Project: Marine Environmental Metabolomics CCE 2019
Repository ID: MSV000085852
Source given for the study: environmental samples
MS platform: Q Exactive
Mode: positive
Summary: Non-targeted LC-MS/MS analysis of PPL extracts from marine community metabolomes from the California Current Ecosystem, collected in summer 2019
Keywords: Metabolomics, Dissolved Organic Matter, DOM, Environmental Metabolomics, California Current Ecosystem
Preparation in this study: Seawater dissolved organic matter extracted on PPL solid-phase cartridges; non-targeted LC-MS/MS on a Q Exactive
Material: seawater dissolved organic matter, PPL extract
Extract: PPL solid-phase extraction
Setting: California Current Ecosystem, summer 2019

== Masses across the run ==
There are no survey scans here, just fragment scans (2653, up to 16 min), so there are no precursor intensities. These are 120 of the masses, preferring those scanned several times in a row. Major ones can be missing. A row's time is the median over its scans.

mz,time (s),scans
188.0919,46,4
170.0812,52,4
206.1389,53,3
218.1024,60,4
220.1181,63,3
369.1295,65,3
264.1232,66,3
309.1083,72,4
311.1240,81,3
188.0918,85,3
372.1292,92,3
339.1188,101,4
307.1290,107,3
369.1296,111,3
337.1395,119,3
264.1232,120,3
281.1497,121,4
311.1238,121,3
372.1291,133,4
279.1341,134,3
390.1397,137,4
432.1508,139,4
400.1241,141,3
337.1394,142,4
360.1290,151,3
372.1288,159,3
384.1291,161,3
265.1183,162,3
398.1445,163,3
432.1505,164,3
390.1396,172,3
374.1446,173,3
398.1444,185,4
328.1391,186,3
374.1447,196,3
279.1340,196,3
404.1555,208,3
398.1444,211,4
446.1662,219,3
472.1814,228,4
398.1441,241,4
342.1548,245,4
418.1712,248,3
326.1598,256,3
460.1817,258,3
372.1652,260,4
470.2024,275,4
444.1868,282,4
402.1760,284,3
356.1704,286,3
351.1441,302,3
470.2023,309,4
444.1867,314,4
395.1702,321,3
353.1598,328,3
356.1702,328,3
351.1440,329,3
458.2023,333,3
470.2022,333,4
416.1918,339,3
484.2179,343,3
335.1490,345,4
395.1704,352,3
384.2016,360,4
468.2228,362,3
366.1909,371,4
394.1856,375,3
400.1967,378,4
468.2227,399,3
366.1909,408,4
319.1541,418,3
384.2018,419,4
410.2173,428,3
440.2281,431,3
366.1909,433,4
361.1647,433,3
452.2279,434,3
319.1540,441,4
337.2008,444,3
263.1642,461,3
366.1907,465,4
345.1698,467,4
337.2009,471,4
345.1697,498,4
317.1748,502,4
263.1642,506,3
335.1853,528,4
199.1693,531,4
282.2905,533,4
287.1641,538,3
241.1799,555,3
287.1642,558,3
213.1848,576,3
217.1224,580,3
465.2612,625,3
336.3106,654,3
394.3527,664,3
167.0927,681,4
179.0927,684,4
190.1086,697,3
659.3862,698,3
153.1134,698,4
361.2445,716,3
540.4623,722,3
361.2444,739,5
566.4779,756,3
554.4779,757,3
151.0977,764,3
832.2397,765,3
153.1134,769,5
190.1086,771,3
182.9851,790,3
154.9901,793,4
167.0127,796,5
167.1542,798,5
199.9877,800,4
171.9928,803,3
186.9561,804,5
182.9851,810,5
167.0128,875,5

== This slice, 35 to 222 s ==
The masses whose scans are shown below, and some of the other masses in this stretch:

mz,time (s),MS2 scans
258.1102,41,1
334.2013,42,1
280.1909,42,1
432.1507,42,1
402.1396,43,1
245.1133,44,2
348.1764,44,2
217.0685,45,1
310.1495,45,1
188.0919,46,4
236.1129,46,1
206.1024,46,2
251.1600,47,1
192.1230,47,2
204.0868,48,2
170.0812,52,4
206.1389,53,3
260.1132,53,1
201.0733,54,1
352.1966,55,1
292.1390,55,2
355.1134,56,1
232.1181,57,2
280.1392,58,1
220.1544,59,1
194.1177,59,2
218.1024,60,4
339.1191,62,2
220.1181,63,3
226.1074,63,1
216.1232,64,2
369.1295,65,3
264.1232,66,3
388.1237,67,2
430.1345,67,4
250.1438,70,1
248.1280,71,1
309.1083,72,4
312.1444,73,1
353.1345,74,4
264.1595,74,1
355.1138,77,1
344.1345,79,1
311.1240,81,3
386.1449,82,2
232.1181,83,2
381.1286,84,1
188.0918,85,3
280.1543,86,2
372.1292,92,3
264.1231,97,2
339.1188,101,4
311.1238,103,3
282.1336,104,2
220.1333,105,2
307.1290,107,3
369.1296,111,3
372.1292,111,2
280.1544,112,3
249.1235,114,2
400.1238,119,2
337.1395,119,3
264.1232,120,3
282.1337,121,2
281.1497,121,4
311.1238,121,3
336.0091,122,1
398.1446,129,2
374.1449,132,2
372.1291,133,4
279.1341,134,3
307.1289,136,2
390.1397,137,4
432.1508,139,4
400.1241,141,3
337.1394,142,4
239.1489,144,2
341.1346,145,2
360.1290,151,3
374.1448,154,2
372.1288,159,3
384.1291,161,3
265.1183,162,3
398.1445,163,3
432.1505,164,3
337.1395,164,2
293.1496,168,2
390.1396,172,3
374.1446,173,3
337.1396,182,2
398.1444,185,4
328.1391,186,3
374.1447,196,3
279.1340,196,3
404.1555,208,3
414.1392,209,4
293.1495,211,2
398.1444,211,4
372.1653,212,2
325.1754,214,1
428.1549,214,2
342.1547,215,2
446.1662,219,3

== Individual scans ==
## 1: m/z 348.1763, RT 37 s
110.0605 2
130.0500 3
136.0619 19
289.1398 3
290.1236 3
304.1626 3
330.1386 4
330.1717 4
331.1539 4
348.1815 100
Low-mass fragments fit 136.0619 C5H6N5+, 130.0500 C5H8NO3+, 110.0605 C6H8NO+. Commonly read as 136.0619 (protonated adenine), though other structures fit.

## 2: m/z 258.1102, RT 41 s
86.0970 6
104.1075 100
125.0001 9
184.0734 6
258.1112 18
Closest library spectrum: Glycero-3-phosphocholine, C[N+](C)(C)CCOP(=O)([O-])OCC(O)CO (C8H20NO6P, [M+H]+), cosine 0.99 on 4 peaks; too weak to name it. Ranked ion formulas (unconfirmed): C8H21NO6P+ 0.72; C10H21KNO4+ 0.17. Under C8H21NO6P+: assigned ions: 184.0734 C5H15NO4P+, 125.0001 C2H6O4P+, 104.1075 C5H14NO+, 86.0970 C5H12N+.

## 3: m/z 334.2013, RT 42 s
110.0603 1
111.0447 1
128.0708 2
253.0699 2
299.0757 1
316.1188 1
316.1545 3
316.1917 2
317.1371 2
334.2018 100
C19H28NO4+; most likely C19H27NO4 as [M+H]+. No structure assigned. This scan alone may not settle the call.
Annotated peaks: m/z 334.2018 C19H28NO4+ (precursor); m/z 316.1917 C19H26NO3+ (loss of H2O); m/z 128.0708 C6H10NO2+; m/z 111.0447 C6H7O2+; m/z 110.0603 C6H8NO+

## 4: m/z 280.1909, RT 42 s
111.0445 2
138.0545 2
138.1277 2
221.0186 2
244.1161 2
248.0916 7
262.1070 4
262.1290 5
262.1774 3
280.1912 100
Ion formula probably C16H26NO3+. Another ion of the same compound would help confirm this.

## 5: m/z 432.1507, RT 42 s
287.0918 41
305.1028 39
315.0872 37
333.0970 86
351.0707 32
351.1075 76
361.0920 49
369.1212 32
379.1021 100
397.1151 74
C18H26NO11+; most likely C18H22O11 as [M+NH4]+. No structure assigned.
Annotated peaks: m/z 397.1151 C18H21O10+ (loss of H2O + NH3); m/z 361.0920 C18H17O8+; m/z 333.0970 C17H17O7+; m/z 315.0872 C17H15O6+; m/z 305.1028 C16H17O6+; m/z 287.0918 C16H15O5+

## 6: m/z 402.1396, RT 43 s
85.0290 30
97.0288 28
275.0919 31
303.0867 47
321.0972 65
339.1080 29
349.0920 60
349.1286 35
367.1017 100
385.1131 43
C17H24NO10+; most likely C17H20O10 as [M+NH4]+. No structure assigned.
Annotated peaks: m/z 385.1131 C17H21O10+ (loss of NH3); m/z 349.0920 C17H17O8+ (loss of 2 H2O + NH3); m/z 339.1080 C16H19O8+ (loss of CH5NO2); m/z 321.0972 C16H17O7+; m/z 303.0867 C16H15O6+; m/z 275.0919 C15H15O5+; m/z 97.0288 C5H5O2+; m/z 85.0290 C4H5O2+

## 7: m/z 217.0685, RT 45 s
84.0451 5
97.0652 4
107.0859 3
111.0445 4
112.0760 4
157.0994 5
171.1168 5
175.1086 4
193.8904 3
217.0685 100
Ion formula probably C7H14NaO6+. This scan alone may not settle the call.

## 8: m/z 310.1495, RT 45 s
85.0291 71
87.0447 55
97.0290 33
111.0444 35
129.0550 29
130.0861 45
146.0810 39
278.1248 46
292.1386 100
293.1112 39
C12H24NO8+; most likely C12H23NO8 as [M+H]+. No structure assigned.
Annotated peaks: m/z 278.1248 C11H20NO7+ (loss of CH4O); m/z 146.0810 C6H12NO3+; m/z 130.0861 C6H12NO2+; m/z 129.0550 C6H9O3+; m/z 111.0444 C6H7O2+; m/z 97.0290 C5H5O2+; m/z 87.0447 C4H7O2+; m/z 85.0291 C4H5O2+

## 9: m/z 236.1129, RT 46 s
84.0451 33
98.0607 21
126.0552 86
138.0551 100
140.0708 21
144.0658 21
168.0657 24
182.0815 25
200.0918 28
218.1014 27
[M+H]+ of C9H17NO6; probably Methyl 2-acetamido-2-deoxy-glucopyranoside, COC1OC(CO)C(O)C(O)C1NC(C)=O or a near isomer.
Annotated peaks: m/z 200.0918 C9H14NO4+ (loss of 2 H2O); m/z 182.0815 C9H12NO3+ (loss of 3 H2O); m/z 168.0657 C8H10NO3+; m/z 144.0658 C6H10NO3+ (loss of C3H8O3); m/z 140.0708 C7H10NO2+; m/z 138.0551 C7H8NO2+; m/z 126.0552 C6H8NO2+; m/z 98.0607 C5H8NO+; m/z 84.0451 C4H6NO+

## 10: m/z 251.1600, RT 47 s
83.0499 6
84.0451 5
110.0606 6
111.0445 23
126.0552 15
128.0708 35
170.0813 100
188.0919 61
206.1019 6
C10H23N2O5+; most likely C10H19NO5 as [M+NH4]+. No structure assigned.
Annotated peaks: m/z 188.0919 C8H14NO4+; m/z 170.0813 C8H12NO3+; m/z 128.0708 C6H10NO2+; m/z 126.0552 C6H8NO2+; m/z 111.0445 C6H7O2+; m/z 110.0606 C6H8NO+; m/z 84.0451 C4H6NO+; m/z 83.0499 C5H7O+

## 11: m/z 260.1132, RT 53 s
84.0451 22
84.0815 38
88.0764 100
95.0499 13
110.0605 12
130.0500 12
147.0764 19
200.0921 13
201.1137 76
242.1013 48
Ion formula probably C11H18NO6+.
Annotated peaks: m/z 201.1137 C10H17O4+ (loss of CHNO2); m/z 200.0921 C9H14NO4+ (loss of C2H4O2); m/z 130.0500 C5H8NO3+; m/z 110.0605 C6H8NO+; m/z 95.0499 C6H7O+; m/z 88.0764 C4H10NO+; m/z 84.0815 C5H10N+; m/z 84.0451 C4H6NO+

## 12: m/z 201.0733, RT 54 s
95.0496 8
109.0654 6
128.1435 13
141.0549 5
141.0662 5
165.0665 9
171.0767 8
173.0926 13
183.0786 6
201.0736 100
Low-mass fragments fit 171.0767 C7H11N2O3+, 141.0662 C6H9N2O2+.

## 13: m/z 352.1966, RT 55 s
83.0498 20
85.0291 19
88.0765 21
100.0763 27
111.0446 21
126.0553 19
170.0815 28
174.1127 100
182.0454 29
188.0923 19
Ranked ion formulas (unconfirmed): C15H30NO8+ 0.79. Under C15H30NO8+: assigned product ions: 188.0923 C8H14NO4+, 182.0454 C8H8NO4+, 174.1127 C8H16NO3+, 170.0815 C8H12NO3+, 111.0446 C6H7O2+, 85.0291 C4H5O2+, 83.0498 C5H7O+.

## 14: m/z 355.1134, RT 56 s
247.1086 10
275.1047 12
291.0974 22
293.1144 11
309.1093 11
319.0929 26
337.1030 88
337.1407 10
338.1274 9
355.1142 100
C15H19N2O8+; most likely C15H18N2O8 as [M+H]+. No structure assigned.

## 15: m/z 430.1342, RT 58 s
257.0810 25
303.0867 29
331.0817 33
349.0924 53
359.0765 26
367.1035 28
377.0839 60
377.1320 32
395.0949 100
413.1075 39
Ion formula C18H24NO11+; adduct and structure open.
Annotated peaks: m/z 377.1320 C15H23NO10+•; m/z 367.1035 C17H19O9+ (loss of CH5NO2); m/z 359.0765 C18H15O8+; m/z 349.0924 C17H17O8+; m/z 331.0817 C17H15O7+; m/z 303.0867 C16H15O6+; m/z 257.0810 C15H13O4+

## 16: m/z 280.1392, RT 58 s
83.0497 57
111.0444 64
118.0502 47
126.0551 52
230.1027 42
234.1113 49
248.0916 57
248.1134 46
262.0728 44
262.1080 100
Ion formula probably C11H22NO7+.
Possible structures for C11H21NO7 [M+H]+ (probability): COC1OC(C)C(NC(=O)C(O)CCO)C(O)C1O 0.38; not listed 0.62
Annotated peaks: m/z 248.1134 C10H18NO6+ (loss of CH4O); m/z 230.1027 C10H16NO5+; m/z 126.0551 C6H8NO2+; m/z 118.0502 C4H8NO3+; m/z 111.0444 C6H7O2+; m/z 83.0497 C5H7O+

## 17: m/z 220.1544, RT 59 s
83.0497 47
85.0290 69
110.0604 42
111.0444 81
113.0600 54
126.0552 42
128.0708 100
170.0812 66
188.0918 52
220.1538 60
C10H22NO4+; most likely C10H21NO4 as [M+H]+. No structure assigned.
Annotated peaks: m/z 220.1538 C10H22NO4+ (precursor); m/z 113.0600 C6H9O2+; m/z 111.0444 C6H7O2+; m/z 110.0604 C6H8NO+; m/z 85.0290 C4H5O2+; m/z 83.0497 C5H7O+

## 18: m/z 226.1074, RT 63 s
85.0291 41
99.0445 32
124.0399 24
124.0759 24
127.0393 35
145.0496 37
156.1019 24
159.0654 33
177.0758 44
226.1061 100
Low-mass fragments fit 127.0393 C6H7O3+, 124.0759 C7H10NO+, 124.0399 C6H6NO2+, 99.0445 C5H7O2+, 85.0291 C4H5O2+.

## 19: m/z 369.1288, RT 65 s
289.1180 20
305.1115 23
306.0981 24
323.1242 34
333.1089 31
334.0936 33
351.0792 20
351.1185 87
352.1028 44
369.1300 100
Ion formula probably C16H21N2O8+. This scan alone may not settle the call.
Annotated peaks: m/z 369.1300 C16H21N2O8+ (precursor); m/z 334.0936 C16H16NO7+ (loss of H2O + NH3); m/z 333.1089 C16H17N2O6+ (loss of 2 H2O); m/z 323.1242 C15H19N2O6+ (loss of CH2O2); m/z 306.0981 C15H16NO6+ (loss of CH5NO2); m/z 305.1115 C12H19NO8+•

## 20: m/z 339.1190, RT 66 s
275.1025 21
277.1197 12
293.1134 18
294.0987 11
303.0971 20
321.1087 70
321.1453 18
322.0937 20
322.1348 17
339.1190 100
C15H19N2O7+; most likely C15H18N2O7 as [M+H]+. No structure assigned.
Annotated peaks: m/z 339.1190 C15H19N2O7+ (precursor); m/z 322.0937 C15H16NO7+ (loss of NH3); m/z 321.1087 C15H17N2O6+ (loss of H2O); m/z 294.0987 C14H16NO6+ (loss of CH3NO); m/z 293.1134 C14H17N2O5+ (loss of CH2O2); m/z 277.1197 C14H17N2O4+ (loss of CH2O3)

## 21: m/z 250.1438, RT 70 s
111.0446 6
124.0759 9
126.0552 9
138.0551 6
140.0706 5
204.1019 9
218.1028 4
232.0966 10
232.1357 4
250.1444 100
Ion formula C14H20NO3+; adduct and structure open.
Annotated peaks: m/z 250.1444 C14H20NO3+ (precursor); m/z 204.1019 C12H14NO2+ (loss of C2H6O); m/z 140.0706 C7H10NO2+; m/z 138.0551 C7H8NO2+; m/z 126.0552 C6H8NO2+; m/z 124.0759 C7H10NO+; m/z 111.0446 C6H7O2+

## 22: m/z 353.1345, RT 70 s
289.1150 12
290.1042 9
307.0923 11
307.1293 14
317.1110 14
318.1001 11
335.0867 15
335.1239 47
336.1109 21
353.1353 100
Ion formula probably C16H21N2O7+.
Annotated peaks: m/z 353.1353 C16H21N2O7+ (precursor); m/z 335.1239 C16H19N2O6+ (loss of H2O); m/z 307.1293 C15H19N2O5+ (loss of CH2O2); m/z 290.1042 C15H16NO5+ (loss of CH5NO2)

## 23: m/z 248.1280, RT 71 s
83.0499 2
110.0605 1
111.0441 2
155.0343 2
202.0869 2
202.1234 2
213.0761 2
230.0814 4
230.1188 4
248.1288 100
Ion formula C14H18NO3+; adduct and structure open.
Annotated peaks: m/z 248.1288 C14H18NO3+ (precursor); m/z 230.1188 C14H16NO2+ (loss of H2O); m/z 202.1234 C13H16NO+ (loss of CH2O2); m/z 202.0869 C12H12NO2+ (loss of C2H6O); m/z 111.0441 C6H7O2+; m/z 110.0605 C6H8NO+; m/z 83.0499 C5H7O+

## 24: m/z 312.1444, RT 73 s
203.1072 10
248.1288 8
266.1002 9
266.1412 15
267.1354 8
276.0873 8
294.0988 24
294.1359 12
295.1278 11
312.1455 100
C15H22NO6+; most likely C15H21NO6 as [M+H]+. No structure assigned.
Annotated peaks: m/z 312.1455 C15H22NO6+ (precursor); m/z 248.1288 C14H18NO3+ (loss of CH2O2 + H2O); m/z 203.1072 C13H15O2+

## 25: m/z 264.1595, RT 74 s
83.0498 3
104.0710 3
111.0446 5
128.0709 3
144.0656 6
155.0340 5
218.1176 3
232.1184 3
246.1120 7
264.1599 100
Ion formula C15H22NO3+; adduct and structure open.
Annotated peaks: m/z 264.1599 C15H22NO3+ (precursor); m/z 218.1176 C13H16NO2+ (loss of C2H6O); m/z 144.0656 C6H10NO3+; m/z 128.0709 C6H10NO2+; m/z 111.0446 C6H7O2+; m/z 104.0710 C4H10NO2+; m/z 83.0498 C5H7O+

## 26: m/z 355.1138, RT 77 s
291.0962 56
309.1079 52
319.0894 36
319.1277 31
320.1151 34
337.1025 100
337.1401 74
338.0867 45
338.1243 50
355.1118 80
Ion formula probably C15H19N2O8+. This scan alone may not settle the call.

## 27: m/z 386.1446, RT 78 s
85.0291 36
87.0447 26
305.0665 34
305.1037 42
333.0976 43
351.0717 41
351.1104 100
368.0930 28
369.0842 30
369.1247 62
C17H24NO9+; most likely C17H20O9 as [M+NH4]+. No structure assigned.
Annotated peaks: m/z 333.0976 C17H17O7+ (loss of 2 H2O + NH3); m/z 305.1037 C16H17O6+; m/z 305.0665 C15H13O7+; m/z 87.0447 C4H7O2+; m/z 85.0291 C4H5O2+

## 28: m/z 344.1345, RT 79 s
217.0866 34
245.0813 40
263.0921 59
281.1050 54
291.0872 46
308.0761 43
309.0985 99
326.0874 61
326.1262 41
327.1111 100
Ion formula C15H22NO8+; adduct and structure open.
Annotated peaks: m/z 309.0985 C15H17O7+ (loss of H2O + NH3); m/z 291.0872 C15H15O6+ (loss of 2 H2O + NH3); m/z 263.0921 C14H15O5+; m/z 245.0813 C14H13O4+; m/z 217.0866 C13H13O3+

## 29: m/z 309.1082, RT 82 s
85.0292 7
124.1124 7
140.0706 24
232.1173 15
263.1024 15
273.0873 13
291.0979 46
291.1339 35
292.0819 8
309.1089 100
C14H17N2O6+; most likely C14H16N2O6 as [M+H]+. No structure assigned.
Possible structures for C14H16N2O6 [M+H]+ (probability): Indicaxanthin, O=C([O-])C1=CC(=CC=[N+]2CCCC2C(=O)O)CC(C(=O)O)N1 0.12; not listed 0.88
Annotated peaks: m/z 309.1089 C14H17N2O6+ (precursor); m/z 292.0819 C14H14NO6+ (loss of NH3); m/z 291.0979 C14H15N2O5+ (loss of H2O); m/z 273.0873 C14H13N2O4+ (loss of 2 H2O); m/z 140.0706 C7H10NO2+; m/z 124.1124 C8H14N+; m/z 85.0292 C4H5O2+

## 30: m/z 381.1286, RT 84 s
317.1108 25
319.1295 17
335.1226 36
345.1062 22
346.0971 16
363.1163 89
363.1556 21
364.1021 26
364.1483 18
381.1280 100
No annotation.

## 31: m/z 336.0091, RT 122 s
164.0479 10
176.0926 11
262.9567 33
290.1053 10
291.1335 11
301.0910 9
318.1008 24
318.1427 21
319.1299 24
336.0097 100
Unknown.

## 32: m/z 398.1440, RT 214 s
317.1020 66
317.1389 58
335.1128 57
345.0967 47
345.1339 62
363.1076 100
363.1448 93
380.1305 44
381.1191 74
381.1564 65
Ion formula C18H24NO9+; adduct and structure open.

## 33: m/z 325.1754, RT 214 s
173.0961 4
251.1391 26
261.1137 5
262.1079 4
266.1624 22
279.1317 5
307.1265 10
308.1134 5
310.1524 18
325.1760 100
Ion formula probably C16H25N2O5+.

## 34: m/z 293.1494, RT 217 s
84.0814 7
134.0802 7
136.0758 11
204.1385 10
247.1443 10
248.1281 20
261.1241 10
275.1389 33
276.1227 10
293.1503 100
C15H21N2O4+; most likely C15H20N2O4 as [M+H]+. No structure assigned.
Possible structures for C15H20N2O4 [M+H]+ (probability): Bripiodionen, CC(C)C1OC(=C2C(=O)C(CC(N)=O)N=C2O)C=CC1C 0.06; Epiderstatin, CC1CC(C)C(O)=NC1=CC(=O)CC1CC(=O)N=C(O)C1 0.05; not listed 0.89
Annotated peaks: m/z 293.1503 C15H21N2O4+ (precursor); m/z 261.1241 C14H17N2O3+ (loss of CH4O); m/z 248.1281 C14H18NO3+ (loss of CH3NO); m/z 247.1443 C14H19N2O2+ (loss of CH2O2); m/z 204.1385 C13H18NO+ (loss of C2H3NO3); m/z 136.0758 C8H10NO+; m/z 84.0814 C5H10N+

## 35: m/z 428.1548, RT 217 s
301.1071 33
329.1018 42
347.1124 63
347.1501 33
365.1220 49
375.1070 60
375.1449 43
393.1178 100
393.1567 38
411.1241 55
C19H26NO10+; most likely C19H22O10 as [M+NH4]+. No structure assigned.

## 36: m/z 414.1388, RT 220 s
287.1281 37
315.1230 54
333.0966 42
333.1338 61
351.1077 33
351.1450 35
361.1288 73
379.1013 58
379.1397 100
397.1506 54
C18H24NO10+; most likely C18H20O10 as [M+NH4]+. No structure assigned.

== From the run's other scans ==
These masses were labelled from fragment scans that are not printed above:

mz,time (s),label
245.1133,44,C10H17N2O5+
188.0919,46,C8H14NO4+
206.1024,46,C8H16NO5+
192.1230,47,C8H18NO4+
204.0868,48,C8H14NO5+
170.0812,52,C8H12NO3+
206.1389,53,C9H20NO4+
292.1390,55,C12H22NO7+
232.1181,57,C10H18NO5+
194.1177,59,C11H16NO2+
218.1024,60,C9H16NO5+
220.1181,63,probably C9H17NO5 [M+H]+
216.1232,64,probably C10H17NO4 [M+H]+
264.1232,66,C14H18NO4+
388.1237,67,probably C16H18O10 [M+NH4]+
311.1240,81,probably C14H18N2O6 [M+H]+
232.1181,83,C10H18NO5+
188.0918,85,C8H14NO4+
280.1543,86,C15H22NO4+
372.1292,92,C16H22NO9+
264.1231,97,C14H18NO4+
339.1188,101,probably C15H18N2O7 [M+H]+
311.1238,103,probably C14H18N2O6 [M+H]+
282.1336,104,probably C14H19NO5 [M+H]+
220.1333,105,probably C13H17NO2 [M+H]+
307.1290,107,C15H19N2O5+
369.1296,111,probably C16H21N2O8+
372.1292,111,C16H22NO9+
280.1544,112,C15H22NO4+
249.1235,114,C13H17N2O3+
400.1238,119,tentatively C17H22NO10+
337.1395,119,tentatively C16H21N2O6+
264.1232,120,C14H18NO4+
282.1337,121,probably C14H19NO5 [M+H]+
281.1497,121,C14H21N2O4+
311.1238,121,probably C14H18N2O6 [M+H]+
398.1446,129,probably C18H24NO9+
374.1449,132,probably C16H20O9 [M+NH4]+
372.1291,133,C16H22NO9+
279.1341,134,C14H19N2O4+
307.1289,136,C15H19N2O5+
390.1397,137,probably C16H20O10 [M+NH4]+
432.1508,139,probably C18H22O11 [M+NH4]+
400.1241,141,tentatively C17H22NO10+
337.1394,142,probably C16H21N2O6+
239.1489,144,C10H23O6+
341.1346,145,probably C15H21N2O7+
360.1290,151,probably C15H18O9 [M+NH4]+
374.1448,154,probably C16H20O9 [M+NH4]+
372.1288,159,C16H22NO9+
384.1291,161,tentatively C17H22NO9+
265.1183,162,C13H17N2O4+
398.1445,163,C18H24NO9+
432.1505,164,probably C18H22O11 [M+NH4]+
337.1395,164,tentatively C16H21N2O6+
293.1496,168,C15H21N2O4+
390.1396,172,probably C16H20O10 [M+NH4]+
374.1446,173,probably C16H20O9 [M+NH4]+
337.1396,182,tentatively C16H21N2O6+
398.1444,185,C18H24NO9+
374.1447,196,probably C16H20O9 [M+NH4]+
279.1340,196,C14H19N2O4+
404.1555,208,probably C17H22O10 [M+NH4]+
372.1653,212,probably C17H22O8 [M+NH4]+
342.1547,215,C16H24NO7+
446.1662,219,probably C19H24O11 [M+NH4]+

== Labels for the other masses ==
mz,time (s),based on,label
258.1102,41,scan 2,unlabelled
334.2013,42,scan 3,probably C19H27NO4 [M+H]+
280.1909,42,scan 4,tentatively C16H26NO3+
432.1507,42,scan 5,probably C18H22O11 [M+NH4]+
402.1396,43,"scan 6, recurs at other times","probably C17H20O10 [M+NH4]+ (perhaps background, or a peak's tail)"
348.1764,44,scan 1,unlabelled
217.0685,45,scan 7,tentatively C7H14NaO6+
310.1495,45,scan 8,probably C12H23NO8 [M+H]+
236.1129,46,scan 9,"likely Methyl 2-acetamido-2-deoxy-glucopyranoside or an isomer, C9H17NO6 [M+H]+"
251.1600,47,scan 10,probably C10H19NO5 [M+NH4]+
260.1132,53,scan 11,tentatively C11H18NO6+
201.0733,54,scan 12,unlabelled
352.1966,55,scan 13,unlabelled
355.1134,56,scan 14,probably C15H18N2O8 [M+H]+
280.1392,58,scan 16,tentatively C11H22NO7+
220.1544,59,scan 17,probably C10H21NO4 [M+H]+
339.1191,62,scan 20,probably C15H18N2O7 [M+H]+
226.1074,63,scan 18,unlabelled
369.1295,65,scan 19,tentatively C16H21N2O8+
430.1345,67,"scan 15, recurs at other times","C18H24NO11+ (perhaps background, or a peak's tail)"
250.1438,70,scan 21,C14H20NO3+
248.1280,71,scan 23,C14H18NO3+
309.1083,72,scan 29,probably C14H16N2O6 [M+H]+
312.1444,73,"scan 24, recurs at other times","probably C15H21NO6 [M+H]+ (perhaps background, or a peak's tail)"
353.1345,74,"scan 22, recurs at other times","tentatively C16H21N2O7+ (perhaps background, or a peak's tail)"
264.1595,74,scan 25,C15H22NO3+
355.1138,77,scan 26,tentatively C15H19N2O8+
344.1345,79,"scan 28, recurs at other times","C15H22NO8+ (perhaps background, or a peak's tail)"
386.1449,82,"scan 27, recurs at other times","probably C17H20O9 [M+NH4]+ (perhaps background, or a peak's tail)"
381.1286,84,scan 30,unlabelled
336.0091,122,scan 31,unlabelled
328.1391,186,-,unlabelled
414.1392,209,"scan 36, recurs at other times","probably C18H20O10 [M+NH4]+ (perhaps background, or a peak's tail)"
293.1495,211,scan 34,probably C15H20N2O4 [M+H]+
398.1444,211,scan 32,probably C18H24NO9+
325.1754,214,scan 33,tentatively C16H25N2O5+
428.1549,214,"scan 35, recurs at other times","probably C19H22O10 [M+NH4]+ (perhaps background, or a peak's tail)"